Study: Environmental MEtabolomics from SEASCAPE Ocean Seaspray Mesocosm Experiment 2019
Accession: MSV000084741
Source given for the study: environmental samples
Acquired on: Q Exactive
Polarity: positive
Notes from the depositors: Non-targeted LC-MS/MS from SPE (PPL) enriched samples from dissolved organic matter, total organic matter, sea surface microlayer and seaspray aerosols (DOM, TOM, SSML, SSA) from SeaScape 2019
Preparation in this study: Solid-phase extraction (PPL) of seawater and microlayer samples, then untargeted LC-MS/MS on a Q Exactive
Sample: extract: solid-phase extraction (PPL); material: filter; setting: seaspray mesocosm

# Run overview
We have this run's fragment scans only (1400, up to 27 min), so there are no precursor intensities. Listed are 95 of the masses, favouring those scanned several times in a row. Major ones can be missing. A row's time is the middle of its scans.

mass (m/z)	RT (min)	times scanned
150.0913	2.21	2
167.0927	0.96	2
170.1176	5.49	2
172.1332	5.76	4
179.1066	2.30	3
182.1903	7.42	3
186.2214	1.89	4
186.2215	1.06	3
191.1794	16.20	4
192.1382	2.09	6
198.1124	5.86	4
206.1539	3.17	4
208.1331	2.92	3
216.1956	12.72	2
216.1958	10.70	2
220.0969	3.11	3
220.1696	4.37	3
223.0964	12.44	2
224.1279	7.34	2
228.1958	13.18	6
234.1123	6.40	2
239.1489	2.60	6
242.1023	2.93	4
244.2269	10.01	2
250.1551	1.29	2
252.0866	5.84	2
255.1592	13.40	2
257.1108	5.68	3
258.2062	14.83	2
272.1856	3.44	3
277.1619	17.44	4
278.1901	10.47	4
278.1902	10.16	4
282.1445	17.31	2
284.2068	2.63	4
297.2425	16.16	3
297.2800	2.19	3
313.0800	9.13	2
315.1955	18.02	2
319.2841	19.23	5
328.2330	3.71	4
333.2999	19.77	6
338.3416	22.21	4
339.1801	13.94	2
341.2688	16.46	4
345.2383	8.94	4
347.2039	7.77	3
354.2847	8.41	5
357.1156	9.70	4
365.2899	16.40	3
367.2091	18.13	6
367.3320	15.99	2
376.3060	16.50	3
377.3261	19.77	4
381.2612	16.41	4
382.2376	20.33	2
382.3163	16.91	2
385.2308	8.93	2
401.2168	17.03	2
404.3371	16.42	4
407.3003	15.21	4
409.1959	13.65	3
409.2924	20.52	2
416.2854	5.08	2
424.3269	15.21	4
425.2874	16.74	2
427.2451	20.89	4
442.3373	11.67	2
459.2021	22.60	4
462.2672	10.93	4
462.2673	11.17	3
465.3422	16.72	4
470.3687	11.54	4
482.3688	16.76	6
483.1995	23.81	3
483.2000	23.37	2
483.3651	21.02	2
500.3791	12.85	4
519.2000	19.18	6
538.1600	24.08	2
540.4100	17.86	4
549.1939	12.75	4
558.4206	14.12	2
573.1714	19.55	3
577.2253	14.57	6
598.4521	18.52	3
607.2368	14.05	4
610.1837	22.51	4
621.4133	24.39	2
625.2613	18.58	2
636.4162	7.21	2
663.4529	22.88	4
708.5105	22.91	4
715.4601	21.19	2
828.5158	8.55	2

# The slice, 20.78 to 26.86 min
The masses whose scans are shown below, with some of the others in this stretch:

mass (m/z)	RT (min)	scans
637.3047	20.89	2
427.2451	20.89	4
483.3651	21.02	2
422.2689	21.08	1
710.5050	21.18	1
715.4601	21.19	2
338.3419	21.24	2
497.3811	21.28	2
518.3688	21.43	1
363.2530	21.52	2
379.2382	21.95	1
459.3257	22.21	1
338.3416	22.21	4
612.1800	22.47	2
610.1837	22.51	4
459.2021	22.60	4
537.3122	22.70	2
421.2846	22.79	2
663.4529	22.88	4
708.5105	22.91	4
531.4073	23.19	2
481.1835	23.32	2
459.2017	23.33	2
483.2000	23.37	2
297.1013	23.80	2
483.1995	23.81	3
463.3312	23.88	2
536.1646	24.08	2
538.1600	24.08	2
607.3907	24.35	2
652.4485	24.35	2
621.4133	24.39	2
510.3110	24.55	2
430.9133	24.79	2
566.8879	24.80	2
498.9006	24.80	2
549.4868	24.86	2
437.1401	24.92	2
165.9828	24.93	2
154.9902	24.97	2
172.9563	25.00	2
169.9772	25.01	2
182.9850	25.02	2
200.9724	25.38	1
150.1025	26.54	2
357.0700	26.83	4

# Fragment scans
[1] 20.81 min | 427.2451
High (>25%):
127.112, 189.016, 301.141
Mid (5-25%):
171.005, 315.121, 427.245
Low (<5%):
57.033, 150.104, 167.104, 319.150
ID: Ion C24H36NaO5+, likely [M+Na]+ of C24H36O5; structure open. Estimated probability 0.87. Class: Benzene and substituted derivatives.
Fragment ions: 127.112 = C8H15O+; 167.104 = C8H16NaO2+; 189.016 = C8H6NaO4+; 301.141 = C16H22NaO4+ loss of C8H14O; 427.245 = C24H36NaO5+ precursor
Possible structures for C24H36O5 [M+Na]+ (probability): 2-O-octanoyl 1-O-octyl benzene-1,2-dicarboxylate, CCCCCCCCOC(=O)c1ccccc1C(=O)OC(=O)CCCCCCC: 0.11; CCCCC(CC)COC(=O)c1ccccc1C(=O)OCC(CC)CCC(C)=O (in silico): 0.06; other: 0.83

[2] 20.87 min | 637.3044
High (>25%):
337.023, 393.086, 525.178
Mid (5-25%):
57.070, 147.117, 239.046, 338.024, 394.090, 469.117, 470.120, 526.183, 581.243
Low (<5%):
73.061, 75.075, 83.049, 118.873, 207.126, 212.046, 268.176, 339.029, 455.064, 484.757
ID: Ion C33H51O8P2+, likely [M+H]+ of C33H50O8P2; structure open. Estimated probability 0.77.
Fragment ions: 57.070 = C4H9+; 83.049 = C5H7O+; 147.117 = C11H15+; 239.046 = C11H12O4P+; 337.023 = C11H15O8P2+; 393.086 = C15H23O8P2+; 469.117 = C21H27O8P2+ loss of C12H24; 525.178 = C25H35O8P2+ loss of C8H16; 581.243 = C29H43O8P2+ loss of C4H8
Possible structures for C33H50O8P2 [M+H]+ (probability): CC(C)(C)c1ccc(OP2(=O)OCC3(CO2)COP(=O)(Oc2ccc(C(C)(C)C)cc2C(C)(C)C)OC3)c(C(C)(C)C)c1: 0.48; other: 0.52

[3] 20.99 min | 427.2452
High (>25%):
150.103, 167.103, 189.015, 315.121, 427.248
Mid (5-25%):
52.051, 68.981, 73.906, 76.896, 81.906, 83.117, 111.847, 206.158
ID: Best ion formula, uncertain: C24H36NaO5+.

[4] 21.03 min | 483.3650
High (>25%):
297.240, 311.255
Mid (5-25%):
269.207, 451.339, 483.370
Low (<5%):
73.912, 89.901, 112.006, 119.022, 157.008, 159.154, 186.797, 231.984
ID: Best ion formula, uncertain: C26H52NaO6+. Estimated probability 0.56.
Fragment ions: 297.240 = C16H34NaO3+ loss of C10H18O3; 311.255 = C17H36NaO3+ loss of C9H16O3; 451.339 = C25H48NaO5+ loss of CH4O; 483.370 = C26H52NaO6+ precursor

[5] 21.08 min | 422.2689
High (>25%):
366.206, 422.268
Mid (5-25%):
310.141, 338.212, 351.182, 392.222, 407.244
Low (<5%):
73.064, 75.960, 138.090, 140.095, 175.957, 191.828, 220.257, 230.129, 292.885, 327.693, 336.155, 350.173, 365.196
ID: Best ion formula, uncertain: C27H36NO3+. Estimated probability 0.79.
Fragment ions: 351.182 = C22H25NO3+•; 366.206 = C23H28NO3+ loss of C4H8; 392.222 = C25H30NO3+ loss of C2H6; 407.244 = C26H33NO3+•; 422.268 = C27H36NO3+ precursor

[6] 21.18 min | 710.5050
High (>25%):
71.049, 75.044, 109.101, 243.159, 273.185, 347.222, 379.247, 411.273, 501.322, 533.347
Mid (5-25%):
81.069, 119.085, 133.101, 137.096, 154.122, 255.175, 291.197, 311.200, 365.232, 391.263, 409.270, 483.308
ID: Fragments with one fitting formula: 137.096 C9H13O+, 133.101 C10H13+, 119.085 C9H11+, 109.101 C8H13+, 81.069 C6H9+, 75.044 C3H7O2+, 71.049 C4H7O+.

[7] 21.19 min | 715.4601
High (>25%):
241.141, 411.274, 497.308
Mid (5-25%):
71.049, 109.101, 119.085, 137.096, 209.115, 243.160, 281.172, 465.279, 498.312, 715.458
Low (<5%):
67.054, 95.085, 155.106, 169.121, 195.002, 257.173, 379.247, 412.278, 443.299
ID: Ion C36H68NaO12+, likely [M+Na]+ of C36H68O12; structure open. Estimated probability 0.90.
Fragment ions: 71.049 = C4H7O+; 109.101 = C8H13+; 119.085 = C9H11+; 137.096 = C9H13O+; 209.115 = C10H18NaO3+; 241.141 = C11H22NaO4+; 243.160 = C13H23O4+; 281.172 = C14H26NaO4+; 411.274 = C23H39O6+; 497.308 = C25H46NaO8+; 715.458 = C36H68NaO12+ precursor
Possible structures for C36H68O12 [M+Na]+ (probability): COC(CCCCCCCC(=O)OCC(COC(=O)CCCCCCCC(OC)OC)OC(=O)CCCCCCCC(OC)OC)OC: 0.40; other: 0.60

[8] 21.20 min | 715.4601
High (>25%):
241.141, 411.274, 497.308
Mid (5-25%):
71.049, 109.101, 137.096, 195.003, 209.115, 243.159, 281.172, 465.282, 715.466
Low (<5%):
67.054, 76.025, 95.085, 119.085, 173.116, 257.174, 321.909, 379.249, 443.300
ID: Ion C36H68NaO12+, likely [M+Na]+ of C36H68O12; structure open. Estimated probability 0.90.
Fragment ions: 71.049 = C4H7O+; 109.101 = C8H13+; 119.085 = C9H11+; 137.096 = C9H13O+; 209.115 = C10H18NaO3+; 241.141 = C11H22NaO4+; 243.159 = C13H23O4+; 281.172 = C14H26NaO4+; 411.274 = C23H39O6+; 443.300 = C24H43O7+; 465.282 = C24H42NaO7+; 497.308 = C25H46NaO8+; 715.466 = C36H68NaO12+ precursor
Possible structures for C36H68O12 [M+Na]+ (probability): COC(CCCCCCCC(=O)OCC(COC(=O)CCCCCCCC(OC)OC)OC(=O)CCCCCCCC(OC)OC)OC: 0.40; other: 0.60

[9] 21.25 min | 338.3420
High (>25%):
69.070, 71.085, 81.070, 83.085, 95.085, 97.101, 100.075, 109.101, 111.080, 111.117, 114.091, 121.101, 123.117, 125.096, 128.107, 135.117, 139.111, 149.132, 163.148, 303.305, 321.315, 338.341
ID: Ion C22H44NO+, likely [M+H]+ of C22H43NO; structure open. Estimated probability 0.97. Class: Fatty Acyls.
Fragment ions: 69.070 = C5H9+; 71.085 = C5H11+; 81.070 = C6H9+; 83.085 = C6H11+; 95.085 = C7H11+; 97.101 = C7H13+; 100.075 = C5H10NO+; 109.101 = C8H13+; 111.080 = C7H11O+; 111.117 = C8H15+; 114.091 = C6H12NO+; 121.101 = C9H13+; 123.117 = C9H15+; 125.096 = C8H13O+; 128.107 = C7H14NO+; 135.117 = C10H15+; 139.111 = C9H15O+ loss of C13H29N; 149.132 = C11H17+; 163.148 = C12H19+; 303.305 = C22H39+ loss of H2O + NH3; 321.315 = C22H41O+ loss of NH3; 338.341 = C22H44NO+ precursor

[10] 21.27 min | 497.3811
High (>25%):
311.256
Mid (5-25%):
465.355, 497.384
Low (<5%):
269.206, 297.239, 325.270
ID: Mass differences fit CH4O to 465.355. Ranked ion formulas (unconfirmed): C27H54NaO6+ 0.26.

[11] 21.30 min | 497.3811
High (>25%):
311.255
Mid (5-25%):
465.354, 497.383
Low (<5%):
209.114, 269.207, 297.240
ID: Mass differences fit CH4O to 465.354. Ranked ion formulas (unconfirmed): C27H54NaO6+ 0.22.

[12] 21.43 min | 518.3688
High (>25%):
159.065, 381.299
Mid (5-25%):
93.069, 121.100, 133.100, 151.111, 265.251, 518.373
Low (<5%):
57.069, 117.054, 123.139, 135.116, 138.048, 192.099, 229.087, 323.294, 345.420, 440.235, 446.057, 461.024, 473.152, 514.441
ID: Ion C27H52NO8+, likely [M+NH4]+ of C27H48O8; structure open. Estimated probability 0.93.
Fragment ions: 57.069 = C4H9+; 93.069 = C7H9+; 117.054 = C5H9O3+; 135.116 = C10H15+; 151.111 = C10H15O+; 159.065 = C7H11O4+; 265.251 = C18H33O+; 323.294 = C21H39O2+ loss of C6H13NO6; 381.299 = C23H41O4+ loss of C4H11NO4; 518.373 = C27H52NO8+ precursor
Possible structures for C27H48O8 [M+NH4]+ (probability): 2,3-diacetyloxypropyl 12-acetyloxyoctadecanoate, CCCCCCC(CCCCCCCCCCC(=O)OCC(COC(C)=O)OC(C)=O)OC(C)=O: 0.45; 1,3-diacetyloxypropan-2-yl 12-acetyloxyoctadecanoate, CCCCCCC(CCCCCCCCCCC(=O)OC(COC(C)=O)COC(C)=O)OC(C)=O: 0.07; CCCCCCCC(CCCCCCCCCC(=O)OCC(COC(C)=O)OC(C)=O)OC(C)=O: 0.06; 2,3-diacetyloxypropyl 9-acetyloxyoctadecanoate, CCCCCCCCCC(CCCCCCCC(=O)OCC(COC(C)=O)OC(C)=O)OC(C)=O: 0.04; 1,3-diacetyloxypropan-2-yl 10-acetyloxyoctadecanoate, CCCCCCCCC(CCCCCCCCC(=O)OC(COC(C)=O)COC(C)=O)OC(C)=O: 0.03; other: 0.35

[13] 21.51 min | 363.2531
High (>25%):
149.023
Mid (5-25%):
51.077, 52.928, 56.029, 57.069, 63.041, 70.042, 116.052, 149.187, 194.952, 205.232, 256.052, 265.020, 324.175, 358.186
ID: Ion C22H35O4+, likely [M+H]+ of C22H34O4; structure open. Estimated probability 0.86. Class: Benzene and substituted derivatives.
Fragment ions: 57.069 = C4H9+; 149.023 = C8H5O3+
Possible structures for C22H34O4 [M+H]+ (probability): Diheptyl phthalate, CCCCCCCOC(=O)c1ccccc1C(=O)OCCCCCCC: 0.19; Diisoheptyl phthalate, CC(C)CCCCOC(=O)c1ccccc1C(=O)OCCCCC(C)C: 0.10; 2-(12-methyltridecoxycarbonyl)benzoic acid, CC(C)CCCCCCCCCCCOC(=O)c1ccccc1C(=O)O: 0.06; other: 0.65

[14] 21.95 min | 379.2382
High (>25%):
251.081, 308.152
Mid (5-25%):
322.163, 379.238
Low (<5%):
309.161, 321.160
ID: Ion C24H31N2O2+, likely [M+H]+ of C24H30N2O2; structure open. Estimated probability 1.00.
Fragment ions: 251.081 = C15H11N2O2+ loss of C9H20; 308.152 = C19H20N2O2+•; 379.238 = C24H31N2O2+ precursor
Possible structures for C24H30N2O2 [M+H]+ (probability): 1,4-bis(pentylamino)anthracene-9,10-dione, CCCCCNc1ccc(NCCCCC)c2c1C(=O)c1ccccc1C2=O: 0.48; 1,4-bis(3-methylbutylamino)anthracene-9,10-dione, CC(C)CCNc1ccc(NCCC(C)C)c2c1C(=O)c1ccccc1C2=O: 0.05; 1,4-bis(2-methylbutylamino)anthracene-9,10-dione, CCC(C)CNc1ccc(NCC(C)CC)c2c1C(=O)c1ccccc1C2=O: 0.04; 1,5-bis(pentylamino)anthracene-9,10-dione, CCCCCNc1cccc2c1C(=O)c1cccc(NCCCCC)c1C2=O: 0.03; other: 0.40

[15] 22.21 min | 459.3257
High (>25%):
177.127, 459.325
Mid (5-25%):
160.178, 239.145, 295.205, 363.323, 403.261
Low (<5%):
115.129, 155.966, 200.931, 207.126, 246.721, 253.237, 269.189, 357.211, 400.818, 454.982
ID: Best ion formula, uncertain: C32H43O2+. Estimated probability 0.61.
Fragment ions: 177.127 = C12H17O+; 269.189 = C19H25O+ loss of C13H18O; 295.205 = C21H27O+ loss of C11H16O; 403.261 = C28H35O2+ loss of C4H8; 459.325 = C32H43O2+ precursor
Possible structures for C32H42O2 [M+H]+ (probability): Cc1cc(Cc2cc(Cc3cc(C)cc(C(C)(C)C)c3O)c(C)cc2C)c(O)c(C(C)(C)C)c1: 0.16; Cc1cc(C)c(Cc2cc(C(C)(C)C)cc(C)c2O)cc1Cc1cc(C(C)(C)C)cc(C)c1O: 0.05; other: 0.79

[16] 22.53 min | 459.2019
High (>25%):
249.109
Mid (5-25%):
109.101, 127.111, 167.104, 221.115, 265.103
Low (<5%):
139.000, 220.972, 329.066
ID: Ion C20H36NaO8S+, likely [M+Na]+ of C20H36O8S; structure open. Estimated probability 0.97.
Fragment ions: 109.101 = C8H13+; 127.111 = C8H15O+; 167.104 = C8H16NaO2+; 221.115 = C11H18NaO3+; 249.109 = C12H18NaO4+

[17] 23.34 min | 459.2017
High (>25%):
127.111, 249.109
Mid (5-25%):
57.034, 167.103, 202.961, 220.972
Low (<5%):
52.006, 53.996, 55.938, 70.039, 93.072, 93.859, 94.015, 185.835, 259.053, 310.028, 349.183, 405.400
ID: Ion C20H36NaO8S+, likely [M+Na]+ of C20H36O8S; structure open. Estimated probability 0.75.
Fragment ions: 57.034 = C3H5O+; 127.111 = C8H15O+; 167.103 = C8H16NaO2+; 202.961 = C4H4NaO6S+; 220.972 = C4H6NaO7S+; 249.109 = C12H18NaO4+

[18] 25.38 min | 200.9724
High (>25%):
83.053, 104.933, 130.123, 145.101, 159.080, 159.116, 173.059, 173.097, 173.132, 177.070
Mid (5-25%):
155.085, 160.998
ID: Unknown.

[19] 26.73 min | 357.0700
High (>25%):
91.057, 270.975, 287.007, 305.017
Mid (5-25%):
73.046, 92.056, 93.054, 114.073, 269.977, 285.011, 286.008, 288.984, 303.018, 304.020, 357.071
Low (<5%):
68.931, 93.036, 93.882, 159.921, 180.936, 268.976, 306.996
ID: Ranked ion formulas (unconfirmed): C18H14FN2O3S+ 0.13.

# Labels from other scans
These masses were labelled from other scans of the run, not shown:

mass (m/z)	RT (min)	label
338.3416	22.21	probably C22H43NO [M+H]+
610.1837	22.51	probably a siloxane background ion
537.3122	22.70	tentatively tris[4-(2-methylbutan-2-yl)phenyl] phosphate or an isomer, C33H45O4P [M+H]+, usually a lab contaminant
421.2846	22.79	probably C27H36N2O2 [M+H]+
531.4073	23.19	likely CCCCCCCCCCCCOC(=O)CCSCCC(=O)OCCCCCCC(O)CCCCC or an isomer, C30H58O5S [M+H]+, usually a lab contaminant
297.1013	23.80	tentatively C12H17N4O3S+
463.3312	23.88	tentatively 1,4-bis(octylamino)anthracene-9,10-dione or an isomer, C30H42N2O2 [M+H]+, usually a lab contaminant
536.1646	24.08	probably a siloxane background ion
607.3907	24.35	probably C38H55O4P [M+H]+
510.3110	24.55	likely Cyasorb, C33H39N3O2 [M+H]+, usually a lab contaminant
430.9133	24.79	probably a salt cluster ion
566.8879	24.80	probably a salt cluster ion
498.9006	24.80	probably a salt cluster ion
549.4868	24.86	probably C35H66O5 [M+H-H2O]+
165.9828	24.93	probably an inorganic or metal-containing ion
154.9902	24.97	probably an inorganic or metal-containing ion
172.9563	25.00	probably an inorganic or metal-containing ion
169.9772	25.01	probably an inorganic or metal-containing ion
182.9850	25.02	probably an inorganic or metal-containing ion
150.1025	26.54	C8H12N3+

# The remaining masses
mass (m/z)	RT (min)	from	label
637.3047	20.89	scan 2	probably C33H50O8P2 [M+H]+
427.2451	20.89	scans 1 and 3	probably C24H36O5 [M+Na]+
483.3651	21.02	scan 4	tentatively C26H52NaO6+
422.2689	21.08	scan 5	tentatively C27H36NO3+
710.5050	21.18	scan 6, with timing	probably [M+NH4]+ of the molecule that gives 715.4601 (C36H68O12)
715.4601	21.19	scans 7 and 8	probably C36H68O12 [M+Na]+
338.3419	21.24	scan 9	probably C22H43NO [M+H]+
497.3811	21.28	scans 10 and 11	unassigned
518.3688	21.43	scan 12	probably C27H48O8 [M+NH4]+
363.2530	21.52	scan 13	probably C22H34O4 [M+H]+
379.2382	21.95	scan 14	probably C24H30N2O2 [M+H]+
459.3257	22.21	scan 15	tentatively C32H43O2+
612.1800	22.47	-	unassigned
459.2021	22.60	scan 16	probably C20H36O8S [M+Na]+
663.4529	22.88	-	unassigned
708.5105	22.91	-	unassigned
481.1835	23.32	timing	probably [M+2Na-H]+ of the molecule that gives 459.2017 (C20H36O8S)
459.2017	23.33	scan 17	probably C20H36O8S [M+Na]+
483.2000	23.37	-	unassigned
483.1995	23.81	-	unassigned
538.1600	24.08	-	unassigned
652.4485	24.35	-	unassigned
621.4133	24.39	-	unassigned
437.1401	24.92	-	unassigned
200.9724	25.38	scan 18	unassigned
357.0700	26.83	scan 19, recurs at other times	unassigned (perhaps background, or a peak's tail)

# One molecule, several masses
- At 21.19 min, 2 masses probably come from one molecule, C36H68O12: 715.4601 [M+Na]+ and 710.5050 [M+NH4]+.
- At 23.33 min, 2 masses probably come from one molecule, C20H36O8S: 459.2017 [M+Na]+ and 481.1835 [M+2Na-H]+.